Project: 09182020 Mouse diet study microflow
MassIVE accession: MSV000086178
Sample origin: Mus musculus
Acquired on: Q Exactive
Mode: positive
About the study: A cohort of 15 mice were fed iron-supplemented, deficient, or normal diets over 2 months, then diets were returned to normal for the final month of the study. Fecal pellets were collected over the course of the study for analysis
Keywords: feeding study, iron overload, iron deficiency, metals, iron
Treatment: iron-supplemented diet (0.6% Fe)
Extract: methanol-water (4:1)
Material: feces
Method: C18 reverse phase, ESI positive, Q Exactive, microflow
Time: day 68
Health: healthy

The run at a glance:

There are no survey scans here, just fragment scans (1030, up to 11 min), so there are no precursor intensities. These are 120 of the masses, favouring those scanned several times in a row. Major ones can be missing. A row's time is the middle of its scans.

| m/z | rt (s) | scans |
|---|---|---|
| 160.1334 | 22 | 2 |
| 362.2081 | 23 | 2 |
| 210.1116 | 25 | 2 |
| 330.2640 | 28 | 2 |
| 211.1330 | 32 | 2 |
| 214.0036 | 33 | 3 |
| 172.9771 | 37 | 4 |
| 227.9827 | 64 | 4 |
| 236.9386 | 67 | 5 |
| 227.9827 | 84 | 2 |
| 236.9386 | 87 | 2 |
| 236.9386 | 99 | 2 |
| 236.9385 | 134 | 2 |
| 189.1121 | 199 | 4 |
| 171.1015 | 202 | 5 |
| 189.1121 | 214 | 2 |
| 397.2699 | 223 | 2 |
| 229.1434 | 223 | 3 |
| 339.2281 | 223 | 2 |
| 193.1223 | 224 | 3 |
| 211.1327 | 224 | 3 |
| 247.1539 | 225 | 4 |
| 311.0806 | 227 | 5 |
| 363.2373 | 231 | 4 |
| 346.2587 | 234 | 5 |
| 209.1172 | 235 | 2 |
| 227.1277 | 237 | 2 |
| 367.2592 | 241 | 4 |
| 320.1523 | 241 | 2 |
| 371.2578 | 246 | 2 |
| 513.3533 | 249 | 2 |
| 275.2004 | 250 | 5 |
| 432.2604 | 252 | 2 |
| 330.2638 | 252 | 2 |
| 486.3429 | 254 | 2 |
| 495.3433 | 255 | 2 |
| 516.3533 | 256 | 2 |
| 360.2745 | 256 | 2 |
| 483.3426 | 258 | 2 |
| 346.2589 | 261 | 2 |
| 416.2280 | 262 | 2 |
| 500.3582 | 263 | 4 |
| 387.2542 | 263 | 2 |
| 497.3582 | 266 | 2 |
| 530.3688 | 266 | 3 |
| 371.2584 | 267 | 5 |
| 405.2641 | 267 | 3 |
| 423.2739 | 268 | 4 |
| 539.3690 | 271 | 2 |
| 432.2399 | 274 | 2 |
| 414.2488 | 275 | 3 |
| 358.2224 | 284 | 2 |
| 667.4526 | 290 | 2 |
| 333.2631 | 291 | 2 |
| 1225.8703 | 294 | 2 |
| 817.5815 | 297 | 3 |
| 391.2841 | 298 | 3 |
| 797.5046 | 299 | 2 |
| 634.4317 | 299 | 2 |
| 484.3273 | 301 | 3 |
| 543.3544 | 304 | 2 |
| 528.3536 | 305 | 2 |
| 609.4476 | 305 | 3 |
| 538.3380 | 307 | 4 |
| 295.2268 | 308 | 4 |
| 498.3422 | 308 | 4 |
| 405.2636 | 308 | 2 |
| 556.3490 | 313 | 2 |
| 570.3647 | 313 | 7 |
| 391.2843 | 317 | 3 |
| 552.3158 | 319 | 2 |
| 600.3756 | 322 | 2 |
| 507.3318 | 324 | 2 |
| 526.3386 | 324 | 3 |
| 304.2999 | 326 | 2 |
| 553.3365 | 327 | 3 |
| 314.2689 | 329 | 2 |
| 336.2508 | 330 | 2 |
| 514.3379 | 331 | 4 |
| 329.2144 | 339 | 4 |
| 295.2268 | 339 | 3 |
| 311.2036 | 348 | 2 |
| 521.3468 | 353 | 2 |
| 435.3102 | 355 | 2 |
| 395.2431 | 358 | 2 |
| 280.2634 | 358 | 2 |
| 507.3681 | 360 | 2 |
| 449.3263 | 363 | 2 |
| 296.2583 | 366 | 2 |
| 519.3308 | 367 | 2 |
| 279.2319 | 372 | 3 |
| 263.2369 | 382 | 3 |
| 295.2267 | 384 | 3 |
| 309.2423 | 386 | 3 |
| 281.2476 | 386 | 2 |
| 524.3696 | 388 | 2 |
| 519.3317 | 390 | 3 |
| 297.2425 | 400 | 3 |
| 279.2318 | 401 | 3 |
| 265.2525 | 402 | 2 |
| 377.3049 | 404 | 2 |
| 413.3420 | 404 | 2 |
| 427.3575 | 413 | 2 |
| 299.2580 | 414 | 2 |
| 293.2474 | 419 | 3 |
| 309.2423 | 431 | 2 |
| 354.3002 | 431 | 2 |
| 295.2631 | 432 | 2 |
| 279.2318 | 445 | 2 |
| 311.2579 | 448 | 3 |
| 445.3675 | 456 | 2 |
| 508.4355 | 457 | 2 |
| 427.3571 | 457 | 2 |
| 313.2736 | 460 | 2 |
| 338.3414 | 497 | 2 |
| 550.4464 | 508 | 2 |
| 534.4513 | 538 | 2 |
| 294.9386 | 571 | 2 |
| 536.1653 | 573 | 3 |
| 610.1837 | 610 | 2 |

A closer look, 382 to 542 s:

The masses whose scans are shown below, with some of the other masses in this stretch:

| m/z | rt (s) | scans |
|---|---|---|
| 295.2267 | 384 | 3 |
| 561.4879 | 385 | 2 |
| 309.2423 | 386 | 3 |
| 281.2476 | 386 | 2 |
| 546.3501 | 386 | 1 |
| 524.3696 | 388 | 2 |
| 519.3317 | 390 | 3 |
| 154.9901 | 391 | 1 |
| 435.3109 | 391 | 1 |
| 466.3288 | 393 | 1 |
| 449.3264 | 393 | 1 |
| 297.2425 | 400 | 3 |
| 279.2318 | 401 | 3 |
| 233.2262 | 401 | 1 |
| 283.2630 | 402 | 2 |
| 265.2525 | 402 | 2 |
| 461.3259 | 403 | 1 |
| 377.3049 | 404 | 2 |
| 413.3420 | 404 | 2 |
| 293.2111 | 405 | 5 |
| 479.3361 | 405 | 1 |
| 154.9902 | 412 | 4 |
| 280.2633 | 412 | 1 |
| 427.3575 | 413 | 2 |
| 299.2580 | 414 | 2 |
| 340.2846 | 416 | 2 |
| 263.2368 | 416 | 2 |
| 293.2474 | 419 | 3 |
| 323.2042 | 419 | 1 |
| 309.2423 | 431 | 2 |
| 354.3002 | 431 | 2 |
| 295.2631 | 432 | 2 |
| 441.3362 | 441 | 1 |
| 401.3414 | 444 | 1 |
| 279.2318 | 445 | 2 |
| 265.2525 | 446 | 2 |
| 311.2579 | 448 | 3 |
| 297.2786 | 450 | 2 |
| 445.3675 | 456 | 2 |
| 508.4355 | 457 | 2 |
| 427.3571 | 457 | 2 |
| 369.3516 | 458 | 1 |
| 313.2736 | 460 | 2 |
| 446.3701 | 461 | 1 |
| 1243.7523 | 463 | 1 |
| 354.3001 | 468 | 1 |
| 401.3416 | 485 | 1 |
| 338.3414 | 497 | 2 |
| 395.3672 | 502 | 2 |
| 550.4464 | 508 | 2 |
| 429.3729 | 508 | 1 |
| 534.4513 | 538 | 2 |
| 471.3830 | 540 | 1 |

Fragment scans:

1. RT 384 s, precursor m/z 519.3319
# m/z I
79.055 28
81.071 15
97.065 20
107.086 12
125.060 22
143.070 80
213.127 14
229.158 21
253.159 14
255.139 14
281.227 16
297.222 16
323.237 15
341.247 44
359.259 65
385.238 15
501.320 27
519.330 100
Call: The ion is C30H47O7+. Estimated probability 0.97.
Possible structures for C30H46O7 [M+H]+ (probability):
- CC12CCC(OC(=O)CCCCCC(=O)O)CC1CCC1C2CCC2(C)C(C3COC(=O)C3)CCC12O (in silico), p=0.07
- CC(CC(=O)O)C1CCC2C3C(=O)CC4CC(OC(=O)CCCCCC(=O)O)CCC4(C)C3CCC12C (in silico), p=0.03
- not listed, p=0.90
Assigned peaks:
- 79.055 C6H7+
- 81.071 C6H9+
- 97.065 C6H9O+
- 107.086 C8H11+
- 125.060 C7H9O2+
- 143.070 C7H11O3+
- 253.159 C18H21O+
- 255.139 C17H19O2+
- 281.227 C21H29+
- 297.222 C21H29O+
- 359.259 C23H35O3+
- 385.238 C24H33O4+
- 519.330 C30H47O7+ precursor

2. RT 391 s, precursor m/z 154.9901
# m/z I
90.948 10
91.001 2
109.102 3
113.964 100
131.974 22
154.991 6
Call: Likely inorganic or metal-containing ion. Estimated probability 0.80.

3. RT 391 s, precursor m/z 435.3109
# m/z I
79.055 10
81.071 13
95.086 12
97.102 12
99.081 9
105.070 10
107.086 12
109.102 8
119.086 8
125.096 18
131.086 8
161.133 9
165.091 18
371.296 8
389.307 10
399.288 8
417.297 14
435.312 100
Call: Best ion formula, uncertain: C26H43O5+. This ion alone may not settle the call. Estimated probability 0.76.
Assigned peaks:
- 79.055 C6H7+
- 81.071 C6H9+
- 95.086 C7H11+
- 97.102 C7H13+
- 99.081 C6H11O+
- 105.070 C8H9+
- 107.086 C8H11+
- 109.102 C8H13+
- 119.086 C9H11+
- 125.096 C8H13O+
- 131.086 C10H11+
- 161.133 C12H17+
- 165.091 C10H13O2+
- 371.296 C25H39O2+ (loss of CH2O2 + H2O)
- 389.307 C25H41O3+ (loss of CH2O2)
- 435.312 C26H43O5+ precursor

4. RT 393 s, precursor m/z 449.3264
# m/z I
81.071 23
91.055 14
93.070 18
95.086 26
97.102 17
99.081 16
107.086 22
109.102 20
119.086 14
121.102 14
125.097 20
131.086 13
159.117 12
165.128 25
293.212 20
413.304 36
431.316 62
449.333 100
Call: Neutral losses: H2O to 431.316. By mass alone: 165.128 C11H17O+, 159.117 C12H15+, 131.086 C10H11+, 125.097 C8H13O+, 119.086 C9H11+, 109.102 C8H13+, 107.086 C8H11+, 99.081 C6H11O+, 97.102 C7H13+, 95.086 C7H11+, 93.070 C7H9+, 91.055 C7H7+, 81.071 C6H9+. No formula scored well. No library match.

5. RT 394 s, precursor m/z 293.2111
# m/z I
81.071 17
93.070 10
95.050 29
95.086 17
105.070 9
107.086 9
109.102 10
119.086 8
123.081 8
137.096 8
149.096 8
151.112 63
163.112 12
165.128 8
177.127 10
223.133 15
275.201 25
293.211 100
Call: The ion is C18H29O3+. Estimated probability 1.00.
Assigned peaks:
- 81.071 C6H9+
- 93.070 C7H9+
- 95.050 C6H7O+
- 95.086 C7H11+
- 105.070 C8H9+
- 107.086 C8H11+
- 109.102 C8H13+
- 119.086 C9H11+
- 123.081 C8H11O+
- 137.096 C9H13O+
- 149.096 C10H13O+
- 151.112 C10H15O+
- 163.112 C11H15O+
- 165.128 C11H17O+
- 177.127 C12H17O+
- 223.133 C13H19O3+ (loss of C5H10)
- 275.201 C18H27O2+ (loss of H2O)
- 293.211 C18H29O3+ precursor

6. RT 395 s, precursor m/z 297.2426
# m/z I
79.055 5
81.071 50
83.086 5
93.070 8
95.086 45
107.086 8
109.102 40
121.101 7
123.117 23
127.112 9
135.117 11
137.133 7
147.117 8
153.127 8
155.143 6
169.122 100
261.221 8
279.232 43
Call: The ion is C18H33O3+. Estimated probability 1.00.
Assigned peaks:
- 79.055 C6H7+
- 81.071 C6H9+
- 83.086 C6H11+
- 93.070 C7H9+
- 95.086 C7H11+
- 107.086 C8H11+
- 109.102 C8H13+
- 123.117 C9H15+
- 127.112 C8H15O+
- 137.133 C10H17+
- 153.127 C10H17O+
- 155.143 C10H19O+
- 169.122 C10H17O2+
- 261.221 C18H29O+ (loss of 2 H2O)
- 279.232 C18H31O2+ (loss of H2O)

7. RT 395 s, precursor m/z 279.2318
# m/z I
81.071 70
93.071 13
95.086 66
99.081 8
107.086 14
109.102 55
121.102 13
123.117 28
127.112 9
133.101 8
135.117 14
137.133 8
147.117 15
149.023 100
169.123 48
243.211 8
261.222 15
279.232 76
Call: The ion is C18H31O2+. Estimated probability 1.00. Class: Fatty Acyls.
Assigned peaks:
- 81.071 C6H9+
- 93.071 C7H9+
- 95.086 C7H11+
- 99.081 C6H11O+
- 107.086 C8H11+
- 109.102 C8H13+
- 123.117 C9H15+
- 127.112 C8H15O+
- 137.133 C10H17+
- 169.123 C10H17O2+
- 243.211 C18H27+ (loss of 2 H2O)
- 261.222 C18H29O+ (loss of H2O)
- 279.232 C18H31O2+ precursor

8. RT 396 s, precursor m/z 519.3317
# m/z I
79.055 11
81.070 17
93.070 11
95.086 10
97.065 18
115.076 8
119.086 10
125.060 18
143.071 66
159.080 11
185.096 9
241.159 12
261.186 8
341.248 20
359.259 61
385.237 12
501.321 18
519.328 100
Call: By mass alone: 143.071 C7H11O3+, 125.060 C7H9O2+, 119.086 C9H11+, 115.076 C6H11O2+, 97.065 C6H9O+, 95.086 C7H11+, 93.070 C7H9+, 81.070 C6H9+, 79.055 C6H7+. No formula scored well. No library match.

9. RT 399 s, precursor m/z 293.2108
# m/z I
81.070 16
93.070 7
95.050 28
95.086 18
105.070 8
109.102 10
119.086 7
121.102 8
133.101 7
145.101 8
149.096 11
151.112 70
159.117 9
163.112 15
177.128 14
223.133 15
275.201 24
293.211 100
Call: The ion is C18H29O3+. Estimated probability 1.00.
Assigned peaks:
- 81.070 C6H9+
- 93.070 C7H9+
- 95.050 C6H7O+
- 95.086 C7H11+
- 105.070 C8H9+
- 109.102 C8H13+
- 119.086 C9H11+
- 145.101 C11H13+
- 149.096 C10H13O+
- 151.112 C10H15O+
- 159.117 C12H15+
- 163.112 C11H15O+
- 177.128 C12H17O+
- 223.133 C13H19O3+ (loss of C5H10)
- 275.201 C18H27O2+ (loss of H2O)
- 293.211 C18H29O3+ precursor

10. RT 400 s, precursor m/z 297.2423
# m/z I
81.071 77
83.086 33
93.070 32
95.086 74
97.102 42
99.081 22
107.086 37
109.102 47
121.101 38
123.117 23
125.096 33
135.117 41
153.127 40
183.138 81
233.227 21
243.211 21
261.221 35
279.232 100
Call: The ion is C18H33O3+. Estimated probability 1.00.
Assigned peaks:
- 81.071 C6H9+
- 83.086 C6H11+
- 93.070 C7H9+
- 95.086 C7H11+
- 97.102 C7H13+
- 99.081 C6H11O+
- 107.086 C8H11+
- 109.102 C8H13+
- 123.117 C9H15+
- 125.096 C8H13O+
- 153.127 C10H17O+
- 183.138 C11H19O2+
- 233.227 C17H29+ (loss of CH2O2 + H2O)
- 243.211 C18H27+ (loss of 3 H2O)
- 261.221 C18H29O+ (loss of 2 H2O)
- 279.232 C18H31O2+ (loss of H2O)

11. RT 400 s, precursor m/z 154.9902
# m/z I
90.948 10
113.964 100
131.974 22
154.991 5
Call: Reads as iron adduct ion (FeC4H7N2O+). Estimated probability 0.86.

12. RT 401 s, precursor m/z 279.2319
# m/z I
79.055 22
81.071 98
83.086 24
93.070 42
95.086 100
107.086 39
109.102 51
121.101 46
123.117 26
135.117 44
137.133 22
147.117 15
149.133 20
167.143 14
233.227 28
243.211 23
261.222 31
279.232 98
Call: The ion is C18H31O2+. Estimated probability 1.00. Class: Fatty Acyls.
Assigned peaks:
- 79.055 C6H7+
- 81.071 C6H9+
- 83.086 C6H11+
- 93.070 C7H9+
- 95.086 C7H11+
- 107.086 C8H11+
- 109.102 C8H13+
- 123.117 C9H15+
- 137.133 C10H17+
- 149.133 C11H17+
- 167.143 C11H19O+
- 233.227 C17H29+ (loss of CH2O2)
- 243.211 C18H27+ (loss of 2 H2O)
- 261.222 C18H29O+ (loss of H2O)
- 279.232 C18H31O2+ precursor

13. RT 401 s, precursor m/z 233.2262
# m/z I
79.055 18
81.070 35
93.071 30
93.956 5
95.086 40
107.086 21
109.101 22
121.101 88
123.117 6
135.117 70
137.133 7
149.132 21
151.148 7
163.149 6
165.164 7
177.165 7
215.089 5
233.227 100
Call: The ion is C17H29+. Estimated probability 1.00.
Assigned peaks:
- 79.055 C6H7+
- 81.070 C6H9+
- 93.071 C7H9+
- 95.086 C7H11+
- 107.086 C8H11+
- 109.101 C8H13+
- 123.117 C9H15+
- 137.133 C10H17+ (loss of C7H12)
- 149.132 C11H17+ (loss of C6H12)
- 151.148 C11H19+ (loss of C6H10)
- 163.149 C12H19+ (loss of C5H10)
- 165.164 C12H21+ (loss of C5H8)
- 177.165 C13H21+ (loss of C4H8)
- 233.227 C17H29+ precursor

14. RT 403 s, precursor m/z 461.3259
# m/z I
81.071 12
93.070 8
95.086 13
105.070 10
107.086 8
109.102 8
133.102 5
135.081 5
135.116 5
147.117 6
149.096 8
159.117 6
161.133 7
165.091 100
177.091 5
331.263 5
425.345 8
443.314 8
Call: The ion is C28H45O5+. Estimated probability 0.96.
Assigned peaks:
- 81.071 C6H9+
- 93.070 C7H9+
- 95.086 C7H11+
- 105.070 C8H9+
- 107.086 C8H11+
- 109.102 C8H13+
- 135.081 C9H11O+
- 149.096 C10H13O+
- 159.117 C12H15+
- 161.133 C12H17+
- 165.091 C10H13O2+
- 177.091 C11H13O2+

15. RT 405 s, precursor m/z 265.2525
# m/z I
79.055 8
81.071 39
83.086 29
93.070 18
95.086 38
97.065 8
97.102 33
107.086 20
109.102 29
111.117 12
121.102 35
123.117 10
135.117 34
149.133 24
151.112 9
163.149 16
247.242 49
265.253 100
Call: The ion is C18H33O+. Estimated probability 1.00. Class: Fatty Acyls.
Assigned peaks:
- 79.055 C6H7+
- 81.071 C6H9+
- 83.086 C6H11+
- 93.070 C7H9+
- 95.086 C7H11+
- 97.065 C6H9O+
- 97.102 C7H13+
- 107.086 C8H11+
- 109.102 C8H13+
- 111.117 C8H15+
- 123.117 C9H15+
- 149.133 C11H17+
- 151.112 C10H15O+
- 163.149 C12H19+
- 247.242 C18H31+ (loss of H2O)
- 265.253 C18H33O+ precursor

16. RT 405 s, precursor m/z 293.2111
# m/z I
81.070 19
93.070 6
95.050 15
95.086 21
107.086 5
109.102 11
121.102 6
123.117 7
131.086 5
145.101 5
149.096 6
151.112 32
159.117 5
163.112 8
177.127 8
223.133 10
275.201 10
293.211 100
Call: The ion is C18H29O3+. Estimated probability 1.00. Class: Fatty Acyls.
Assigned peaks:
- 81.070 C6H9+
- 93.070 C7H9+
- 95.050 C6H7O+
- 95.086 C7H11+
- 107.086 C8H11+
- 109.102 C8H13+
- 123.117 C9H15+
- 131.086 C10H11+
- 145.101 C11H13+
- 149.096 C10H13O+
- 151.112 C10H15O+
- 159.117 C12H15+
- 163.112 C11H15O+
- 177.127 C12H17O+
- 223.133 C13H19O3+ (loss of C5H10)
- 275.201 C18H27O2+ (loss of H2O)
- 293.211 C18H29O3+ precursor

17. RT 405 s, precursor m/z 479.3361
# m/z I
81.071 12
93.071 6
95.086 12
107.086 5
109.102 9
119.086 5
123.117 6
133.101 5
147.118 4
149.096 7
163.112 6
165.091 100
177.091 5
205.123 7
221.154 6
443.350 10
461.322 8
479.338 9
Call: Best ion formula, uncertain: C28H47O6+. This ion alone may not settle the call. Estimated probability 0.87.
Assigned peaks:
- 81.071 C6H9+
- 93.071 C7H9+
- 95.086 C7H11+
- 107.086 C8H11+
- 109.102 C8H13+
- 119.086 C9H11+
- 123.117 C9H15+
- 149.096 C10H13O+
- 163.112 C11H15O+
- 165.091 C10H13O2+
- 177.091 C11H13O2+
- 205.123 C13H17O2+
- 221.154 C14H21O2+
- 479.338 C28H47O6+ precursor

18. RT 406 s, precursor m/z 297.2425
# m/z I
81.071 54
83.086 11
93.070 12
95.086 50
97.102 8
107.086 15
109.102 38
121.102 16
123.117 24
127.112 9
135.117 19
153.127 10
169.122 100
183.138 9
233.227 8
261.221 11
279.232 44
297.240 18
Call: The ion is C18H33O3+. Estimated probability 1.00.
Assigned peaks:
- 81.071 C6H9+
- 83.086 C6H11+
- 93.070 C7H9+
- 95.086 C7H11+
- 97.102 C7H13+
- 107.086 C8H11+
- 109.102 C8H13+
- 123.117 C9H15+
- 127.112 C8H15O+
- 153.127 C10H17O+
- 169.122 C10H17O2+
- 183.138 C11H19O2+
- 233.227 C17H29+ (loss of CH2O2 + H2O)
- 279.232 C18H31O2+ (loss of H2O)

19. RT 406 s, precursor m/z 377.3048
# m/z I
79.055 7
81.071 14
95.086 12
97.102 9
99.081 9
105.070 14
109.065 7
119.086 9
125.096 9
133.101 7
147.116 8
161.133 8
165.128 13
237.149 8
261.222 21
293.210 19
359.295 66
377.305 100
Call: The ion is C24H41O3+. Estimated probability 0.99.
Assigned peaks:
- 79.055 C6H7+
- 81.071 C6H9+
- 95.086 C7H11+
- 97.102 C7H13+
- 99.081 C6H11O+
- 105.070 C8H9+
- 109.065 C7H9O+
- 119.086 C9H11+
- 125.096 C8H13O+
- 161.133 C12H17+
- 165.128 C11H17O+
- 237.149 C14H21O3+
- 261.222 C18H29O+
- 359.295 C24H39O2+ (loss of H2O)
- 377.305 C24H41O3+ precursor

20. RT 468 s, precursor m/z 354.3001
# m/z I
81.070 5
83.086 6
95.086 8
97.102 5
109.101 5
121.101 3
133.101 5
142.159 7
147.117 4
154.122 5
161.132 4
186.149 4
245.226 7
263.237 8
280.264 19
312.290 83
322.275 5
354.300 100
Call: The ion is C21H40NO3+.

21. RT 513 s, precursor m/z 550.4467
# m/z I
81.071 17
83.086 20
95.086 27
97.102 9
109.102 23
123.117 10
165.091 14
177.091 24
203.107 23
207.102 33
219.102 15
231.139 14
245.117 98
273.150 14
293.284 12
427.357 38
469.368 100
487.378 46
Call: Likely formula C33H56O5 ([M+NH4]+, ion C33H60NO5+). Estimated probability 0.96.
Assigned peaks:
- 81.071 C6H9+
- 83.086 C6H11+
- 95.086 C7H11+
- 97.102 C7H13+
- 109.102 C8H13+
- 123.117 C9H15+
- 165.091 C10H13O2+
- 177.091 C11H13O2+
- 203.107 C13H15O2+
- 207.102 C12H15O3+
- 219.102 C13H15O3+
- 231.139 C15H19O2+
- 245.117 C15H17O3+
- 273.150 C17H21O3+
- 469.368 C31H49O3+
- 487.378 C31H51O4+

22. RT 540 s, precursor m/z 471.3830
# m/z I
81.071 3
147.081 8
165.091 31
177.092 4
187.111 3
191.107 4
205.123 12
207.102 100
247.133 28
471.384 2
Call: The ion is C31H51O3+. Estimated probability 1.00. Class: Prenol lipids.
Assigned peaks:
- 147.081 C10H11O+
- 165.091 C10H13O2+
- 177.092 C11H13O2+
- 191.107 C12H15O2+
- 205.123 C13H17O2+
- 207.102 C12H15O3+
- 247.133 C15H19O3+
- 471.384 C31H51O3+ precursor

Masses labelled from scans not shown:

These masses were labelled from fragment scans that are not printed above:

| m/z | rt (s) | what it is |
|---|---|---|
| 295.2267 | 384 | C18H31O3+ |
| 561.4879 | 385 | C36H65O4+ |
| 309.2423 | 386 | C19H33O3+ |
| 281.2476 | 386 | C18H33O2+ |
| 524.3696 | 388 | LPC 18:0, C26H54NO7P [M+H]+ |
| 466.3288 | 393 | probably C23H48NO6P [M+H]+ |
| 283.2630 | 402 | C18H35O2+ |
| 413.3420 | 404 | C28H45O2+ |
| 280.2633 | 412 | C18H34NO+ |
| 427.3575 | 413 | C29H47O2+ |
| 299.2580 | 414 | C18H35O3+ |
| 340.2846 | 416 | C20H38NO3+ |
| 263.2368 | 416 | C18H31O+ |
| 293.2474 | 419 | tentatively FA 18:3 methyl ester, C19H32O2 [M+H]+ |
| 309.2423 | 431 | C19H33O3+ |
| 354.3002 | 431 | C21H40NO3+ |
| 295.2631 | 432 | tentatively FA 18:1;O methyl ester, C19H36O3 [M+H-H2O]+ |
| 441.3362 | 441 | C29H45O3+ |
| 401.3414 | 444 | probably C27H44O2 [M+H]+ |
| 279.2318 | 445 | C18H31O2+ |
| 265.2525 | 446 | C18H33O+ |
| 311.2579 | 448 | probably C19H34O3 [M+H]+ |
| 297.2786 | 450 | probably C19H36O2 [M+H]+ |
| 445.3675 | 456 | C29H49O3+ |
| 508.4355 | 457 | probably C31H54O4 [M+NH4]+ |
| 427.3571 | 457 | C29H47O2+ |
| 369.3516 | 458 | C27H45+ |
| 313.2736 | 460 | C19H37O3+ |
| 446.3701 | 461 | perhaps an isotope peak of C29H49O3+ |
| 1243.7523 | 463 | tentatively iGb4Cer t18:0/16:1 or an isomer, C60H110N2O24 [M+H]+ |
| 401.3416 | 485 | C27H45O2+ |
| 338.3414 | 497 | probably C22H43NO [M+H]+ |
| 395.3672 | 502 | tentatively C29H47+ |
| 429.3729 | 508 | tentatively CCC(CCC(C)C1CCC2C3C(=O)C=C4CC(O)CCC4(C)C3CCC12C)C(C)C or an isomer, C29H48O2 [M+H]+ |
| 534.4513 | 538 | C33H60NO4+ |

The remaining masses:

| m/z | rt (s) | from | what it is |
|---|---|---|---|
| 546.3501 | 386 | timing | probably [M+Na]+ of the molecule that gives 524.3696 (LPC 18:0) |
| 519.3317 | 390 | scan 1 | C30H47O7+ |
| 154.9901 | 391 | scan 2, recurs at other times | probably an inorganic or metal-containing ion (perhaps background, or a peak's tail) |
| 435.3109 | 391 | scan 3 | tentatively C26H43O5+ |
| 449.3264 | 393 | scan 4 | unknown |
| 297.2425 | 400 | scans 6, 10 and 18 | C18H33O3+ |
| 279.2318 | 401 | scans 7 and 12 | C18H31O2+ |
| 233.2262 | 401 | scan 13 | C17H29+ |
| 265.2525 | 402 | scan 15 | C18H33O+ |
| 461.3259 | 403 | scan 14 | C28H45O5+ |
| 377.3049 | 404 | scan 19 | C24H41O3+ |
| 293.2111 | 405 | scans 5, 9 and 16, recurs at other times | C18H29O3+ (perhaps background, or a peak's tail) |
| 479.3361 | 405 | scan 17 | tentatively C28H47O6+ |
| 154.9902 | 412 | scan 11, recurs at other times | probably an iron adduct ion (perhaps background, or a peak's tail) |
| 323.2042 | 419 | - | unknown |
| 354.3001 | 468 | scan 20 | probably C21H40NO3+ |
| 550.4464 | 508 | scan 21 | probably C33H56O5 [M+NH4]+ |
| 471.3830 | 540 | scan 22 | C31H51O3+ |

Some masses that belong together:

- At 388 s, 2 masses probably come from one molecule, LPC 18:0 (C26H54NO7P): 524.3696 [M+H]+ and 546.3501 [M+Na]+.